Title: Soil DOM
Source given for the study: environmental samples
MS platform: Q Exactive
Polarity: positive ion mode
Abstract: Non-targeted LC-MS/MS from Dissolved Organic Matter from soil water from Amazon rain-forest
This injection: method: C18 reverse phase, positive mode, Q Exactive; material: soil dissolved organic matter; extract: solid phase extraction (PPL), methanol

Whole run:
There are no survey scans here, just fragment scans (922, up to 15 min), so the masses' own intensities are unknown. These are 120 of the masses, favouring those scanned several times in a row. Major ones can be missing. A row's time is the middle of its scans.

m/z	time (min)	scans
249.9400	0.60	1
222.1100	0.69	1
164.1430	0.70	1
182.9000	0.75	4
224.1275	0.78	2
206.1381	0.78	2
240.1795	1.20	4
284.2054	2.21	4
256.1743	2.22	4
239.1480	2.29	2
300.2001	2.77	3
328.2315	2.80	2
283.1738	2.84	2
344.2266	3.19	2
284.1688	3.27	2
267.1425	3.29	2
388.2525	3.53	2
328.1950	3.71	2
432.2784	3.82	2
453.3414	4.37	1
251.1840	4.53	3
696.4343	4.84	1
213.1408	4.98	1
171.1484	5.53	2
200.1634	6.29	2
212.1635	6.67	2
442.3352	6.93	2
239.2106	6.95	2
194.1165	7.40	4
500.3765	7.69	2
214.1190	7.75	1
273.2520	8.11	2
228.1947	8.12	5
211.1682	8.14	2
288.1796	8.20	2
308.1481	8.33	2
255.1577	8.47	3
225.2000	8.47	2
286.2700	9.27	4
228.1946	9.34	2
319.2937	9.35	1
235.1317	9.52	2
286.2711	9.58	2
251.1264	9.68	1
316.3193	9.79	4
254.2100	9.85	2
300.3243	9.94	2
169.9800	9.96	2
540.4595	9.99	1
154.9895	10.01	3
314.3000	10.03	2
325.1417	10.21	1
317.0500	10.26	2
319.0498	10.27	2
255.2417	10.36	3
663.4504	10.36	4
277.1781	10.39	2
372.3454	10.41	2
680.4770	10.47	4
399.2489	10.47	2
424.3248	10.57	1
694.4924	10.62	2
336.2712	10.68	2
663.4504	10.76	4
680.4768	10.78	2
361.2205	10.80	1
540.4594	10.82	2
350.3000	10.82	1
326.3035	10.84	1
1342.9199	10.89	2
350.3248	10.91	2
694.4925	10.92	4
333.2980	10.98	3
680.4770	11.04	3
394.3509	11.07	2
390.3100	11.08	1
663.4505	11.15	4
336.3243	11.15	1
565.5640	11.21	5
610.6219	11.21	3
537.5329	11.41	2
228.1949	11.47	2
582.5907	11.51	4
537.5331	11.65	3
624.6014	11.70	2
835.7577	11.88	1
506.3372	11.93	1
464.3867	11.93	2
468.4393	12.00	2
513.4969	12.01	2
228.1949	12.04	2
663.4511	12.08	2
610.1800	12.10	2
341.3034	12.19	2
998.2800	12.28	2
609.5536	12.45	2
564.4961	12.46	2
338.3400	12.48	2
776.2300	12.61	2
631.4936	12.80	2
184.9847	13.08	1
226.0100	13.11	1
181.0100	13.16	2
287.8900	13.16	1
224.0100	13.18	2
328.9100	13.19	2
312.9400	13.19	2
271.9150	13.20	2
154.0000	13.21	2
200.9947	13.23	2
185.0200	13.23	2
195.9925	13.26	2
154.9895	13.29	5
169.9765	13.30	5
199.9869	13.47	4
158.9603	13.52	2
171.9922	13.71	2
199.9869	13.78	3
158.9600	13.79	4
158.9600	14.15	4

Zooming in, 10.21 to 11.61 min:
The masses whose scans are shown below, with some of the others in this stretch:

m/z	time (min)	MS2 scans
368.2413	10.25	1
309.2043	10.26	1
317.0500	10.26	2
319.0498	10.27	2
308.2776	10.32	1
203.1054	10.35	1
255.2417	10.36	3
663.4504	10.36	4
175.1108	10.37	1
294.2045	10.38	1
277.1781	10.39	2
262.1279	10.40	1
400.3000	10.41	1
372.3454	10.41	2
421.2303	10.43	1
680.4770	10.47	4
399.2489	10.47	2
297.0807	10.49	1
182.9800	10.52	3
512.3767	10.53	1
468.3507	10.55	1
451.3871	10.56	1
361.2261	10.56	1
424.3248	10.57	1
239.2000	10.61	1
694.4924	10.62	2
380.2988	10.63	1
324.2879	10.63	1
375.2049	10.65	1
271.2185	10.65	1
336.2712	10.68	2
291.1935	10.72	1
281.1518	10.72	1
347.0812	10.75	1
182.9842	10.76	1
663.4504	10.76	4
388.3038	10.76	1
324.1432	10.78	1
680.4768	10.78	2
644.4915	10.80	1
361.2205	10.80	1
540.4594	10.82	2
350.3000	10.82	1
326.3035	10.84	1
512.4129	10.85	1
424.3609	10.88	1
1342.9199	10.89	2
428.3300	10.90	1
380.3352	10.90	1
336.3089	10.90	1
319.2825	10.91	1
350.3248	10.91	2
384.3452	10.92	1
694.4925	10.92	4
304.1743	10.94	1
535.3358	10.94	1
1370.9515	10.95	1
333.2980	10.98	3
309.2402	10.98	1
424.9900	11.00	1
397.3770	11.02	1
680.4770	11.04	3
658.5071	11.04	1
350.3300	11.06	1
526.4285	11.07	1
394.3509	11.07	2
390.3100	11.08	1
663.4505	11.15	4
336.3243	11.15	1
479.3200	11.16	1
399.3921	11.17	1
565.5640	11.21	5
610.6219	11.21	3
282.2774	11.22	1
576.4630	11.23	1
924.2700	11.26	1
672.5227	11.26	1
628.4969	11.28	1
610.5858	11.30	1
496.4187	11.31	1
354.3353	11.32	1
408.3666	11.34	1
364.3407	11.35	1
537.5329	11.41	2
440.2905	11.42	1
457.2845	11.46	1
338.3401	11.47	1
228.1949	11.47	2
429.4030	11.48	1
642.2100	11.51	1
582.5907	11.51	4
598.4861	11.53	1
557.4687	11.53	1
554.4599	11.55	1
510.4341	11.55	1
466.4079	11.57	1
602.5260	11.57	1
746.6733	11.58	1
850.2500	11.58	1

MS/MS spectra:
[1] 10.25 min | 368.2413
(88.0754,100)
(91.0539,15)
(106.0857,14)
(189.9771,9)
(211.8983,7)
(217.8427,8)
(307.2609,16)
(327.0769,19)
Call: Best ion formula, uncertain: C20H34NO5+. (p = 0.61).
Assigned peaks: 88.0754 C4H10NO+; 91.0539 C7H7+; 106.0857 C4H12NO2+

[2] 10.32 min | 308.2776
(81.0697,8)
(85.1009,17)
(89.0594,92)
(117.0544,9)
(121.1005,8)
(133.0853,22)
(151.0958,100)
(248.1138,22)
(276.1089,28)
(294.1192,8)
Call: [M+NH4]+ of C16H34O4; a weak lead is 2-[2-(2-decoxyethoxy)ethoxy]ethanol, CCCCCCCCCCOCCOCCOCCO or something close to it. (p = 0.53).
Assigned peaks: 81.0697 C6H9+; 85.1009 C6H13+; 117.0544 C5H9O3+; 121.1005 C9H13+; 151.0958 C6H15O4+

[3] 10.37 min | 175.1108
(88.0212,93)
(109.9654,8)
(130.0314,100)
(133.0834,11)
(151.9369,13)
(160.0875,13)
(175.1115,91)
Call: Composition C12H15O+; not identified further. This scan alone may not settle the call.

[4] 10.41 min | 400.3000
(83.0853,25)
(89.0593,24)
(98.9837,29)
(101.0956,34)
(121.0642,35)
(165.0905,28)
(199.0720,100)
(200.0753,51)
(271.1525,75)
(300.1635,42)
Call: Small ions: 121.0642 C8H9O+, 101.0956 C6H13O+, 89.0593 C4H9O2+, 83.0853 C6H11+.

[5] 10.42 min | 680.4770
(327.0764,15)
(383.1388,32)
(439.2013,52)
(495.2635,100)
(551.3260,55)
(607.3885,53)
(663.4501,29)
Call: [M+NH4]+ of C42H63O4P, probably Tris(2,4-di-tert-butylphenyl)phosphate, CC(C)(C)c1ccc(OP(=O)(Oc2ccc(C(C)(C)C)cc2C(C)(C)C)Oc2ccc(C(C)(C)C)cc2C(C)(C)C)c(C(C)(C)C)c1. (p = 0.74). Likely class: Organic phosphoric acids and derivatives.
Structure candidates for C42H63O4P [M+NH4]+, most likely first: Tris(2,4-di-tert-butylphenyl)phosphate, CC(C)(C)c1ccc(OP(=O)(Oc2ccc(C(C)(C)C)cc2C(C)(C)C)Oc2ccc(C(C)(C)C)cc2C(C)(C)C)c(C(C)(C)C)c1 (74%); not listed (26%)
Assigned peaks: 327.0764 C18H16O4P+; 383.1388 C22H24O4P+; 439.2013 C26H32O4P+; 495.2635 C30H40O4P+; 551.3260 C34H48O4P+; 607.3885 C38H56O4P+; 663.4501 C42H64O4P+

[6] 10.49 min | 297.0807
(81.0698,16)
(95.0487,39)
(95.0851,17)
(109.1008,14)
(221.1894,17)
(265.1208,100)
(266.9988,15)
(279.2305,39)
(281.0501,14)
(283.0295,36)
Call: Small ions: 109.1008 C8H13+, 95.0851 C7H11+, 95.0487 C6H7O+, 81.0698 C6H9+.

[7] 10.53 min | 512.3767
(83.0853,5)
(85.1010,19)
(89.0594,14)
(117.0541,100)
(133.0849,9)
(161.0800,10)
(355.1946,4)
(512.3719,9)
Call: [M+NH4]+ of C25H50O9; probably CCCCCCCCCCOCCOCCOCCOCCOCCOCCOCC(=O)OC or a near isomer. (p = 0.74).
Assigned peaks: 83.0853 C6H11+; 85.1010 C6H13+; 89.0594 C4H9O2+; 117.0541 C5H9O3+; 133.0849 C6H13O3+; 161.0800 C7H13O4+; 355.1946 C15H31O9+; 512.3719 C25H54NO9+ precursor

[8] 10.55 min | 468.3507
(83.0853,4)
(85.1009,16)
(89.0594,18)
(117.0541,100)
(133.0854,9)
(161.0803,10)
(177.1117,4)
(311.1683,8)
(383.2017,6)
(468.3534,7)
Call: [M+NH4]+ of C23H46O8; probably CCCCCCCCCCOCCOCCOCCOCCOCCOCC(=O)OC or a near isomer. (p = 0.72). Likely class: Carboxylic acids and derivatives.
Assigned peaks: 83.0853 C6H11+; 85.1009 C6H13+; 89.0594 C4H9O2+; 117.0541 C5H9O3+; 133.0854 C6H13O3+; 161.0803 C7H13O4+; 177.1117 C8H17O4+; 311.1683 C13H27O8+; 468.3534 C23H50NO8+ precursor

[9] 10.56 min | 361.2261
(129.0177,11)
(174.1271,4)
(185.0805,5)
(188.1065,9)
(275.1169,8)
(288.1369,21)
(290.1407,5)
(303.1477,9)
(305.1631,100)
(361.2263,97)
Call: Best ion formula, uncertain: C24H29N2O+. This ion alone may not settle the call. (p = 0.59).
Assigned peaks: 174.1271 C12H16N+; 188.1065 C12H14NO+; 275.1169 C18H15N2O+; 288.1369 C20H18NO+; 303.1477 C20H19N2O+; 305.1631 C20H21N2O+; 361.2263 C24H29N2O+ precursor

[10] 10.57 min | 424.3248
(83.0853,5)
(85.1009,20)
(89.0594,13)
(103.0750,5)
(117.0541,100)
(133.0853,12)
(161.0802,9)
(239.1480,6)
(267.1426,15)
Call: [M+NH4]+ of C21H42O7; probably CCCCCCCCCCOCCOCCOCCOCCOCC(=O)OC or a near isomer. (p = 0.73).
Assigned peaks: 83.0853 C6H11+; 85.1009 C6H13+; 89.0594 C4H9O2+; 103.0750 C5H11O2+; 117.0541 C5H9O3+; 133.0853 C6H13O3+; 161.0802 C7H13O4+; 239.1480 C10H23O6+; 267.1426 C11H23O7+

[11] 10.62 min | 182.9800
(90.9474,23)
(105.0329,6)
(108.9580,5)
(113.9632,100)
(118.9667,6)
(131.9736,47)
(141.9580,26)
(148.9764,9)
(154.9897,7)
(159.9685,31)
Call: Likely inorganic or metal-containing ion. (p = 0.80)

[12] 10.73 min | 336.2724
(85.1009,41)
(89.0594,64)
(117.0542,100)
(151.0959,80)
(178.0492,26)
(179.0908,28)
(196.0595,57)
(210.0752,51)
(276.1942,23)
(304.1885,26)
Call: Best ion formula, uncertain: C17H38NO5+. (p = 0.60).
Assigned peaks: 85.1009 C6H13+; 117.0542 C5H9O3+; 151.0959 C6H15O4+; 179.0908 C7H15O5+

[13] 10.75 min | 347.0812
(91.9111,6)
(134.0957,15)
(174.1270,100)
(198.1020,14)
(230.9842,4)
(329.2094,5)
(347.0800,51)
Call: Small ions: 134.0957 C9H12N+. Ranked ion formulas (unconfirmed): C17H17Cl2N4+ 0.37.

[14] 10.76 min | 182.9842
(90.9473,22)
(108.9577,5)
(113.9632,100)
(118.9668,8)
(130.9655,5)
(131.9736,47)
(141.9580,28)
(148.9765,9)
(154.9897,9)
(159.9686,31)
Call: Likely inorganic or metal-containing ion. (p = 0.80)

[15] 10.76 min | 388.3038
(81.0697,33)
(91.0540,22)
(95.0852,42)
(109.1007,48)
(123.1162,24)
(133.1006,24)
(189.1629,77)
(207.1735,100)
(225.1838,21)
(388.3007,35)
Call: Best ion formula, uncertain: C21H42NO5+. (p = 0.60).
Assigned peaks: 81.0697 C6H9+; 91.0540 C7H7+; 95.0852 C7H11+; 109.1007 C8H13+; 123.1162 C9H15+; 133.1006 C10H13+; 189.1629 C14H21+; 207.1735 C14H23O+; 225.1838 C14H25O2+; 388.3007 C21H42NO5+ precursor

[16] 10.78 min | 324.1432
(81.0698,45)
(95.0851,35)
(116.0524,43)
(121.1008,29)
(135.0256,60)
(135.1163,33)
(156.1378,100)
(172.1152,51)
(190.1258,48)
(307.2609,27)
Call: Ranked ion formulas (unconfirmed): C17H26NOS2+ 0.76. Top candidate: [M+H]+ of C17H25NOS2. Under C17H26NOS2+: assigned ions: 190.1258 C9H20NOS+, 172.1152 C9H18NS+, 156.1378 C9H18NO+, 135.1163 C10H15+, 135.0256 C8H7S+, 121.1008 C9H13+, 116.0524 C5H10NS+, 95.0851 C7H11+, 81.0698 C6H9+.

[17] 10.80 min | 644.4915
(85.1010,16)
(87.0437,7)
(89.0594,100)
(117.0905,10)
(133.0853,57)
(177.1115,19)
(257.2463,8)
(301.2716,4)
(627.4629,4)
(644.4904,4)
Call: [M+NH4]+ of C32H66O11; a weak lead is CCCCCCCCCCCCOCCOCCOCCOCCOCCOCCOCCOCCOCCOCCO or something close to it. (p = 0.67).
Assigned peaks: 85.1010 C6H13+; 87.0437 C4H7O2+; 89.0594 C4H9O2+; 117.0905 C6H13O2+; 133.0853 C6H13O3+; 177.1115 C8H17O4+; 257.2463 C16H33O2+; 301.2716 C18H37O3+; 627.4629 C32H67O11+; 644.4904 C32H70NO11+ precursor

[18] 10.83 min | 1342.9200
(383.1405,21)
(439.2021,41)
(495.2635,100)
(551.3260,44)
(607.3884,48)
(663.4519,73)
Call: Composition C84H130NO8P2+; not identified further. This ion alone may not settle the call. Much of the strong signal is not assigned to this ion.

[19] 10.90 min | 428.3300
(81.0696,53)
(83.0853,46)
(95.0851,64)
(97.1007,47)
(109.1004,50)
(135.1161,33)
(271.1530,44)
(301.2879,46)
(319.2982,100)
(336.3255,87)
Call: Small ions: 135.1161 C10H15+, 109.1004 C8H13+, 97.1007 C7H13+, 95.0851 C7H11+, 83.0853 C6H11+, 81.0696 C6H9+.

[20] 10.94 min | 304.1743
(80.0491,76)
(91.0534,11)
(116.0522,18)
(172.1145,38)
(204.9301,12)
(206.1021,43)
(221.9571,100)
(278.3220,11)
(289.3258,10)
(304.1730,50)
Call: Small ions: 91.0534 C7H7+, 80.0491 C5H6N+.

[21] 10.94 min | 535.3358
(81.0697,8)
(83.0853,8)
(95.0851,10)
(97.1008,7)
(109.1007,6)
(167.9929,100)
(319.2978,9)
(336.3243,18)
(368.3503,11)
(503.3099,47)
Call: Losses from the precursor: CH4O to 503.3099. Small ions: 109.1007 C8H13+, 97.1008 C7H13+, 95.0851 C7H11+, 83.0853 C6H11+, 81.0697 C6H9+.

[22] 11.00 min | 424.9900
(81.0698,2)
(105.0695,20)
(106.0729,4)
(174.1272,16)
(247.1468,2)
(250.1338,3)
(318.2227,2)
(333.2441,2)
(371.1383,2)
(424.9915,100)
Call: Small ions: 174.1272 C12H16N+, 105.0695 C8H9+, 81.0698 C6H9+.

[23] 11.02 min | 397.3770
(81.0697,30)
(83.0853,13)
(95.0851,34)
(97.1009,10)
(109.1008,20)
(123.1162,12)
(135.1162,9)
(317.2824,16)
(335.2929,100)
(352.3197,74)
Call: Losses from the precursor: C2H7N to 352.3197. Small ions: 135.1162 C10H15+, 123.1162 C9H15+, 109.1008 C8H13+, 97.1009 C7H13+, 95.0851 C7H11+, 83.0853 C6H11+, 81.0697 C6H9+. Ranked ion formulas (unconfirmed): C24H49N2O2+ 0.12.

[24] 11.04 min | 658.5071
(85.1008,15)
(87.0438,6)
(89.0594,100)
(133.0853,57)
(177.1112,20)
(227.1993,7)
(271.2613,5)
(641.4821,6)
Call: [M+NH4]+ of C33H68O11; a weak lead is C13-Alcohol-10-ethoxylate, CCCCCCCCCCCCCOCCOCCOCCOCCOCCOCCOCCOCCOCCOCCO or something close to it. (p = 0.52). Likely class: Organooxygen compounds.
Structure candidates for C33H68O11 [M+NH4]+, most likely first: C13-Alcohol-10-ethoxylate, CCCCCCCCCCCCCOCCOCCOCCOCCOCCOCCOCCOCCOCCOCCO (41%); CC(C)CCCCCCCCCCOCCOCCOCCOCCOCCOCCOCCOCCOCCOCCO (5%); not listed (54%)
Assigned peaks: 85.1008 C6H13+; 87.0438 C4H7O2+; 89.0594 C4H9O2+; 133.0853 C6H13O3+; 177.1112 C8H17O4+; 227.1993 C14H27O2+; 271.2613 C17H35O2+; 641.4821 C33H69O11+

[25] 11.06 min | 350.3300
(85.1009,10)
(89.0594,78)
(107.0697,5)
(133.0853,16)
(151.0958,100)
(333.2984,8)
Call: Small ions: 133.0853 C6H13O3+, 89.0594 C4H9O2+, 85.1009 C6H13+.

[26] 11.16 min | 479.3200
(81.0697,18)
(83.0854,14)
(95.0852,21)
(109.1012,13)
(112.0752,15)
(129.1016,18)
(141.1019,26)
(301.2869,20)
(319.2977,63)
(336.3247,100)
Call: Small ions: 141.1019 C7H13N2O+, 129.1016 C6H13N2O+, 112.0752 C6H10NO+, 109.1012 C8H13+, 95.0852 C7H11+, 83.0854 C6H11+, 81.0697 C6H9+. Ranked ion formulas (unconfirmed): C25H43N4O5+ 0.13.

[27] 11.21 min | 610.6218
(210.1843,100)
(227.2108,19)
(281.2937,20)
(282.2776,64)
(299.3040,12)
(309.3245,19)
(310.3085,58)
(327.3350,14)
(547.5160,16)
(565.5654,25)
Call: Best ion formula, uncertain: C38H80N3O2+. (p = 0.58).
Structure candidates for C38H76N2O2 [M+NH4]+, most likely first: CCCCCCCCCCCCCCCCCC(=O)NCCNC(=O)CCCCCCCCCCCCCCCCC (47%); not listed (53%)
Assigned peaks: 210.1843 C13H24NO+; 227.2108 C13H27N2O+; 281.2937 C18H37N2+; 282.2776 C18H36NO+; 299.3040 C18H39N2O+; 309.3245 C20H41N2+; 310.3085 C20H40NO+; 327.3350 C20H43N2O+; 565.5654 C36H73N2O2+

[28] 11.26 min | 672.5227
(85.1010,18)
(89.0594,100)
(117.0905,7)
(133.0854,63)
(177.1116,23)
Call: [M+NH4]+ of C34H70O11; a weak lead is CCCCCCCCCCCCCCOCCOCCOCCOCCOCCOCCOCCOCCOCCOCCO or something close to it. (p = 0.57).
Assigned peaks: 85.1010 C6H13+; 89.0594 C4H9O2+; 117.0905 C6H13O2+; 133.0854 C6H13O3+; 177.1116 C8H17O4+

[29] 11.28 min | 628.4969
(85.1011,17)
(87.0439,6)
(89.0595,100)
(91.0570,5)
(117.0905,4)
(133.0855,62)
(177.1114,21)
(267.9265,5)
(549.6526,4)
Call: [M+NH4]+ of C32H66O10; a weak lead is CCCCCCCCCCCCCCOCCOCCOCCOCCOCCOCCOCCOCCOCCO or something close to it. (p = 0.68). Likely class: Organooxygen compounds.
Assigned peaks: 85.1011 C6H13+; 87.0439 C4H7O2+; 89.0595 C4H9O2+; 117.0905 C6H13O2+; 133.0855 C6H13O3+; 177.1114 C8H17O4+

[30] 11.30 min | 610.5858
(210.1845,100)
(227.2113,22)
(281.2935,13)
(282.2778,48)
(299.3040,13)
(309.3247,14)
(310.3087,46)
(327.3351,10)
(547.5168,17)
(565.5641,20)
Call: Losses from the precursor: CH3NO to 565.5641. Ranked ion formulas (unconfirmed): C37H76N3O3+ 0.52. Top candidate: [M+H]+ of C37H75N3O3. Under C37H76N3O3+: assigned product ions: 565.5641 C36H73N2O2+, 547.5168 C35H67N2O2+, 327.3351 C20H43N2O+, 310.3087 C20H40NO+, 309.3247 C20H41N2+, 299.3040 C18H39N2O+, 282.2778 C18H36NO+, 281.2935 C18H37N2+, 227.2113 C13H27N2O+, 210.1845 C13H24NO+.

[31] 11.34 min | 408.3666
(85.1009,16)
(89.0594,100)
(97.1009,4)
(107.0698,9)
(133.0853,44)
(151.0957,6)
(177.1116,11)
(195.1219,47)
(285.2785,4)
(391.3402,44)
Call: [M+NH4]+ of C22H46O5; a weak lead is 2-[2-[2-(2-tetradecoxyethoxy)ethoxy]ethoxy]ethanol, CCCCCCCCCCCCCCOCCOCCOCCOCCO or something close to it. (p = 0.69).
Assigned peaks: 85.1009 C6H13+; 97.1009 C7H13+; 107.0698 C4H11O3+; 151.0957 C6H15O4+; 195.1219 C8H19O5+; 391.3402 C22H47O5+

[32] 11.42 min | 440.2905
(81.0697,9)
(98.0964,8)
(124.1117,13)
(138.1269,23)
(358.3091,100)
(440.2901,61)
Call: Ranked ion formulas (unconfirmed): C24H43NO4P+ 0.82. Top candidate: [M+H]+ of C24H42NO4P. Under C24H43NO4P+: assigned ions: 358.3091 C24H40NO+, 138.1269 C9H16N+, 124.1117 C8H14N+, 98.0964 C6H12N+, 81.0697 C6H9+.

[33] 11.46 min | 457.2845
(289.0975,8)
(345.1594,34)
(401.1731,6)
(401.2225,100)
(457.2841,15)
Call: Ion C28H42O3P+, likely [M+H]+ of C28H41O3P; structure open. (p = 0.71).
Structure candidates for C28H41O3P [M+H]+, most likely first: CC(C)(C)c1cc(C(C)(C)C)c2op(O)oc3c(C(C)(C)C)cc(C(C)(C)C)cc3c2c1 (27%); not listed (73%)
Assigned peaks: 289.0975 C16H18O3P+; 345.1594 C20H26O3P+; 401.2225 C24H34O3P+; 457.2841 C28H42O3P+ precursor

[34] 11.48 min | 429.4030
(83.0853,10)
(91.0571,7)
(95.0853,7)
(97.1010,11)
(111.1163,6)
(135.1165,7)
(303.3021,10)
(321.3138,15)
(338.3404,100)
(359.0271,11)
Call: Best ion formula, uncertain: C25H53N2O3+. (p = 0.78).
Assigned peaks: 83.0853 C6H11+; 95.0853 C7H11+; 97.1010 C7H13+; 111.1163 C8H15+; 135.1165 C10H15+; 303.3021 C22H39+; 321.3138 C22H41O+; 338.3404 C22H44NO+

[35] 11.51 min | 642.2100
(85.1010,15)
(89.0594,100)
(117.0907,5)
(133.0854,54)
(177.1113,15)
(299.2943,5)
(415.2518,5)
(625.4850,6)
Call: Small ions: 133.0854 C6H13O3+, 117.0907 C6H13O2+, 89.0594 C4H9O2+, 85.1010 C6H13+.

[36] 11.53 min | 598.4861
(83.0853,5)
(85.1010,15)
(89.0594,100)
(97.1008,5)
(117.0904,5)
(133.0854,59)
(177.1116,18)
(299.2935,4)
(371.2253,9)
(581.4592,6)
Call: [M+NH4]+ of C31H64O9; a weak lead is CCCCCCCCCCCCCCCOCCOCCOCCOCCOCCOCCOCCOCCO or something close to it. (p = 0.68). Likely class: Organooxygen compounds.
Assigned peaks: 83.0853 C6H11+; 85.1010 C6H13+; 97.1008 C7H13+; 117.0904 C6H13O2+; 299.2935 C19H39O2+; 371.2253 C16H35O9+; 581.4592 C31H65O9+

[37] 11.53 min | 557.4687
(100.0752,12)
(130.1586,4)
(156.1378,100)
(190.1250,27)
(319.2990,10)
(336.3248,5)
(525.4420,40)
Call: Losses from the precursor: CH4O to 525.4420. Small ions: 156.1378 C9H18NO+, 100.0752 C5H10NO+. Ranked ion formulas (unconfirmed): C32H65N2O3S+ 0.48.

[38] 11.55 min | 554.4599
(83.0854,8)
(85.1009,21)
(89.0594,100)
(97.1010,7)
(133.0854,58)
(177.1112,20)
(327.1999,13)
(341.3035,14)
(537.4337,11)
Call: Ion C29H64NO8+, likely [M+NH4]+ of C29H60O8; structure open. (p = 0.98). Likely class: Organooxygen compounds.
Structure candidates for C29H60O8 [M+NH4]+, most likely first: CCCCCCCCCCCCCCCOCCOCCOCCOCCOCCOCCOCCO (48%); not listed (52%)
Assigned peaks: 83.0854 C6H11+; 85.1009 C6H13+; 97.1010 C7H13+; 327.1999 C14H31O8+; 537.4337 C29H61O8+

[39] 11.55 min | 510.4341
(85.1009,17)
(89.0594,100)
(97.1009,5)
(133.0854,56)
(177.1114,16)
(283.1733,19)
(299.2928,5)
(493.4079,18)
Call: [M+NH4]+ of C27H56O7; a weak lead is CCCCCCCCCCCCCCCOCCOCCOCCOCCOCCOCCO or something close to it. (p = 0.51).
Assigned peaks: 85.1009 C6H13+; 97.1009 C7H13+; 283.1733 C12H27O7+; 493.4079 C27H57O7+

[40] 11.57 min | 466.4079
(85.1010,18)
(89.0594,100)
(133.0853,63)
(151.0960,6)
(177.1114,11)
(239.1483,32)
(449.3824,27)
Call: [M+NH4]+ of C25H52O6; a weak lead is CCCCCCCCCCCCCCCOCCOCCOCCOCCOCCO or something close to it. (p = 0.52).
Structure candidates for C25H52O6 [M+NH4]+, most likely first: CCCCCCCCCCCCCCCOCCOCCOCCOCCOCCO (44%); not listed (56%)
Assigned peaks: 85.1010 C6H13+; 151.0960 C6H15O4+; 239.1483 C10H23O6+; 449.3824 C25H53O6+

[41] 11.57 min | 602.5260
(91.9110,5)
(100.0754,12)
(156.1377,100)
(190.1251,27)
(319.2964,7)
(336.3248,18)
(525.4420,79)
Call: Ranked ion formulas (unconfirmed): C42H68NO+ 0.59. Under C42H68NO+: peaks explained: 525.4420 C39H57+, 336.3248 C22H42NO+, 156.1377 C9H18NO+, 100.0754 C5H10NO+.

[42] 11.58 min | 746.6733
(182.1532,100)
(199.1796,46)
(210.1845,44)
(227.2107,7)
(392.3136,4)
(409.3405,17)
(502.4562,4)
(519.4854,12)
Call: Ranked ion formulas (unconfirmed): C46H88N3O4+ 0.22.

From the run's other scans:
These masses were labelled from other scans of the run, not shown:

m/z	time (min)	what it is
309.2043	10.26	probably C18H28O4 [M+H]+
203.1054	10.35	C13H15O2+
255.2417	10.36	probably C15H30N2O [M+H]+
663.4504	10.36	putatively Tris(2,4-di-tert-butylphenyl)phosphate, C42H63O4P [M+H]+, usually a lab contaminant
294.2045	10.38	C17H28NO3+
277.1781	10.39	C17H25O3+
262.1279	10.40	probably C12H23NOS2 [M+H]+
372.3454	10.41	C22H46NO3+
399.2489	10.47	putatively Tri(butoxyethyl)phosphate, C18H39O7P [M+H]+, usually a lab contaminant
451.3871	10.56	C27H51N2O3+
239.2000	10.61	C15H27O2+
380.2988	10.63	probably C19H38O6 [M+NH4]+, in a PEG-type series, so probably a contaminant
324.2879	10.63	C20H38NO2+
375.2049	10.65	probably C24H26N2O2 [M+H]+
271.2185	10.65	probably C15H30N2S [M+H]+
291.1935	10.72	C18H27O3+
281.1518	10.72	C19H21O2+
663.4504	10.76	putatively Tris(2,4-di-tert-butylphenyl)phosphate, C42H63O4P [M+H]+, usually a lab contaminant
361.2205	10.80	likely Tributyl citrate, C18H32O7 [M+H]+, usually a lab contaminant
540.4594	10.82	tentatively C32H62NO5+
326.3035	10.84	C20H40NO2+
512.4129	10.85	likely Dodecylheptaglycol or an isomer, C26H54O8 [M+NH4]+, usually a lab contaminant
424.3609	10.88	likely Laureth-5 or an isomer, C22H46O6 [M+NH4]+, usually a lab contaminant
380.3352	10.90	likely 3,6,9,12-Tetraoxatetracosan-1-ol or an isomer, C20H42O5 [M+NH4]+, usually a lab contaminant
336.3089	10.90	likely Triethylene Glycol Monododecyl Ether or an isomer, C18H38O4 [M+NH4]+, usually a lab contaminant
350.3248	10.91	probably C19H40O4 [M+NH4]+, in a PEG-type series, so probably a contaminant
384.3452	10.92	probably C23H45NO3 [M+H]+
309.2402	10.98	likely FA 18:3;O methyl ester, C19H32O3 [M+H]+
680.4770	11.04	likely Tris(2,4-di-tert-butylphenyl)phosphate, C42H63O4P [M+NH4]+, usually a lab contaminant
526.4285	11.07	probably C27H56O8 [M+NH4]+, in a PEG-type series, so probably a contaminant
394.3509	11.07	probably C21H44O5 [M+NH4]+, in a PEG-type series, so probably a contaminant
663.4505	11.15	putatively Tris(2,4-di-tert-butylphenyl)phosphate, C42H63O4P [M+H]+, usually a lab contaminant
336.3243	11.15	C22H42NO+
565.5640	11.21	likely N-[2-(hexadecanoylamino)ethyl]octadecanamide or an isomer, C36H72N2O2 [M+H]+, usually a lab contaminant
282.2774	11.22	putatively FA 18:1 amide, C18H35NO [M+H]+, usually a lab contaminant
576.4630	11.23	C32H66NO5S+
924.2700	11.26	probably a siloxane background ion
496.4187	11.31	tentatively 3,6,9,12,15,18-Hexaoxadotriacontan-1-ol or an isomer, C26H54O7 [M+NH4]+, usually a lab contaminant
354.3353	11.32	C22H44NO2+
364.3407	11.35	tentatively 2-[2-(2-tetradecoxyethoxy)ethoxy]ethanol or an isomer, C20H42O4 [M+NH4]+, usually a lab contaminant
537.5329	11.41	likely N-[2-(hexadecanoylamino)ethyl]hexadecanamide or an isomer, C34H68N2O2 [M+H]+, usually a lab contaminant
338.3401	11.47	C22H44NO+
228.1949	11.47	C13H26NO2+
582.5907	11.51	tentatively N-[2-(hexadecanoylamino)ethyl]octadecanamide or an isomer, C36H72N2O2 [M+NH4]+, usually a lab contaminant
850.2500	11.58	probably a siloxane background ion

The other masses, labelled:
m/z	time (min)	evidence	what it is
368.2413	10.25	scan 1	tentatively C20H34NO5+
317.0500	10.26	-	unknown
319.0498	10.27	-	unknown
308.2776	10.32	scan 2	tentatively 2-[2-(2-decoxyethoxy)ethoxy]ethanol or an isomer, C16H34O4 [M+NH4]+, usually a lab contaminant
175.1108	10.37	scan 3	probably C12H15O+
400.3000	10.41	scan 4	unknown
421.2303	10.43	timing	probably [M+Na]+ of the molecule that gives 399.2489 (putatively Tri(butoxyethyl)phosphate), usually a lab contaminant
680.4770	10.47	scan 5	likely Tris(2,4-di-tert-butylphenyl)phosphate, C42H63O4P [M+NH4]+, usually a lab contaminant
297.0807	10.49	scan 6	unknown
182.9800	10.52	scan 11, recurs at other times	probably an inorganic or metal-containing ion (perhaps background, or a peak's tail)
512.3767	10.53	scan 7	likely CCCCCCCCCCOCCOCCOCCOCCOCCOCCOCC(=O)OC or an isomer, C25H50O9 [M+NH4]+, usually a lab contaminant
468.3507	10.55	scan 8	likely CCCCCCCCCCOCCOCCOCCOCCOCCOCC(=O)OC or an isomer, C23H46O8 [M+NH4]+, usually a lab contaminant
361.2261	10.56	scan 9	tentatively C24H29N2O+
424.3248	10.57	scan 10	likely CCCCCCCCCCOCCOCCOCCOCCOCC(=O)OC or an isomer, C21H42O7 [M+NH4]+, usually a lab contaminant
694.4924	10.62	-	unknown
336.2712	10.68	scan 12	tentatively C17H38NO5+, in a PEG-type series, so probably a contaminant
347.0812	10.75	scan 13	unknown
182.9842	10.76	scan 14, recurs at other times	probably an inorganic or metal-containing ion (perhaps background, or a peak's tail)
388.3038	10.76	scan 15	tentatively C21H42NO5+
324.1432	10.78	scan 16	unknown
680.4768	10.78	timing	probably [M+NH4]+ of the molecule that gives 663.4504 (putatively Tris(2,4-di-tert-butylphenyl)phosphate), usually a lab contaminant
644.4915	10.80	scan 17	tentatively CCCCCCCCCCCCOCCOCCOCCOCCOCCOCCOCCOCCOCCOCCO or an isomer, C32H66O11 [M+NH4]+, usually a lab contaminant
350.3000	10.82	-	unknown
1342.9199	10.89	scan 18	probably C84H130NO8P2+ (the spectrum may be mixed)
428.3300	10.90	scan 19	unknown
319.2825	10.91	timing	probably [M+H]+ of the molecule that gives 336.3089 (likely Triethylene Glycol Monododecyl Ether or an isomer), usually a lab contaminant
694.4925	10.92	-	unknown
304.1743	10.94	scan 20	unknown
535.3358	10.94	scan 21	unknown
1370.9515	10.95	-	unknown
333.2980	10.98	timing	probably [M+H]+ of the molecule that gives 350.3248 (C19H40O4), in a PEG-type series, so probably a contaminant
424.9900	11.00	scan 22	unknown
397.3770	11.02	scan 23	unknown
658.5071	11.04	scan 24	tentatively C13-Alcohol-10-ethoxylate or an isomer, C33H68O11 [M+NH4]+, usually a lab contaminant
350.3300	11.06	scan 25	unknown
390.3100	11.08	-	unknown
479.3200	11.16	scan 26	unknown
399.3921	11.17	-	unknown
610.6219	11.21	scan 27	tentatively C38H80N3O2+
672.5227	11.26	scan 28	tentatively CCCCCCCCCCCCCCOCCOCCOCCOCCOCCOCCOCCOCCOCCOCCO or an isomer, C34H70O11 [M+NH4]+, usually a lab contaminant
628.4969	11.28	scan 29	tentatively CCCCCCCCCCCCCCOCCOCCOCCOCCOCCOCCOCCOCCOCCO or an isomer, C32H66O10 [M+NH4]+, usually a lab contaminant
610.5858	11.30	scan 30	unknown
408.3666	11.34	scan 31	tentatively 2-[2-[2-(2-tetradecoxyethoxy)ethoxy]ethoxy]ethanol or an isomer, C22H46O5 [M+NH4]+, usually a lab contaminant
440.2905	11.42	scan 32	unknown
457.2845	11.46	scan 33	probably C28H41O3P [M+H]+
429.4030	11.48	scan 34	tentatively C25H53N2O3+
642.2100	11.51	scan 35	unknown
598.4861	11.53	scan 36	tentatively CCCCCCCCCCCCCCCOCCOCCOCCOCCOCCOCCOCCOCCO or an isomer, C31H64O9 [M+NH4]+, usually a lab contaminant
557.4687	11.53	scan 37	unknown
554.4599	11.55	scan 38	probably C29H60O8 [M+NH4]+
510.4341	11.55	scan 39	tentatively CCCCCCCCCCCCCCCOCCOCCOCCOCCOCCOCCO or an isomer, C27H56O7 [M+NH4]+, usually a lab contaminant
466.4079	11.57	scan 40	tentatively CCCCCCCCCCCCCCCOCCOCCOCCOCCOCCO or an isomer, C25H52O6 [M+NH4]+, usually a lab contaminant
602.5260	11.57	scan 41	unknown
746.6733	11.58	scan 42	unknown

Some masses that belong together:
- At 10.47 min, 2 masses probably come from one molecule, putatively Tri(butoxyethyl)phosphate (C18H39O7P), usually a lab contaminant: 399.2489 [M+H]+ and 421.2303 [M+Na]+.
- At 10.76 min, 2 masses probably come from one molecule, putatively Tris(2,4-di-tert-butylphenyl)phosphate (C42H63O4P), usually a lab contaminant: 663.4504 [M+H]+ and 680.4768 [M+NH4]+.
- At 10.90 min, 2 masses probably come from one molecule, likely Triethylene Glycol Monododecyl Ether or an isomer (C18H38O4), usually a lab contaminant: 336.3089 [M+NH4]+ and 319.2825 [M+H]+.
- At 10.91 min, 2 masses probably come from one molecule, C19H40O4, in a PEG-type series, so probably a contaminant: 350.3248 [M+NH4]+ and 333.2980 [M+H]+.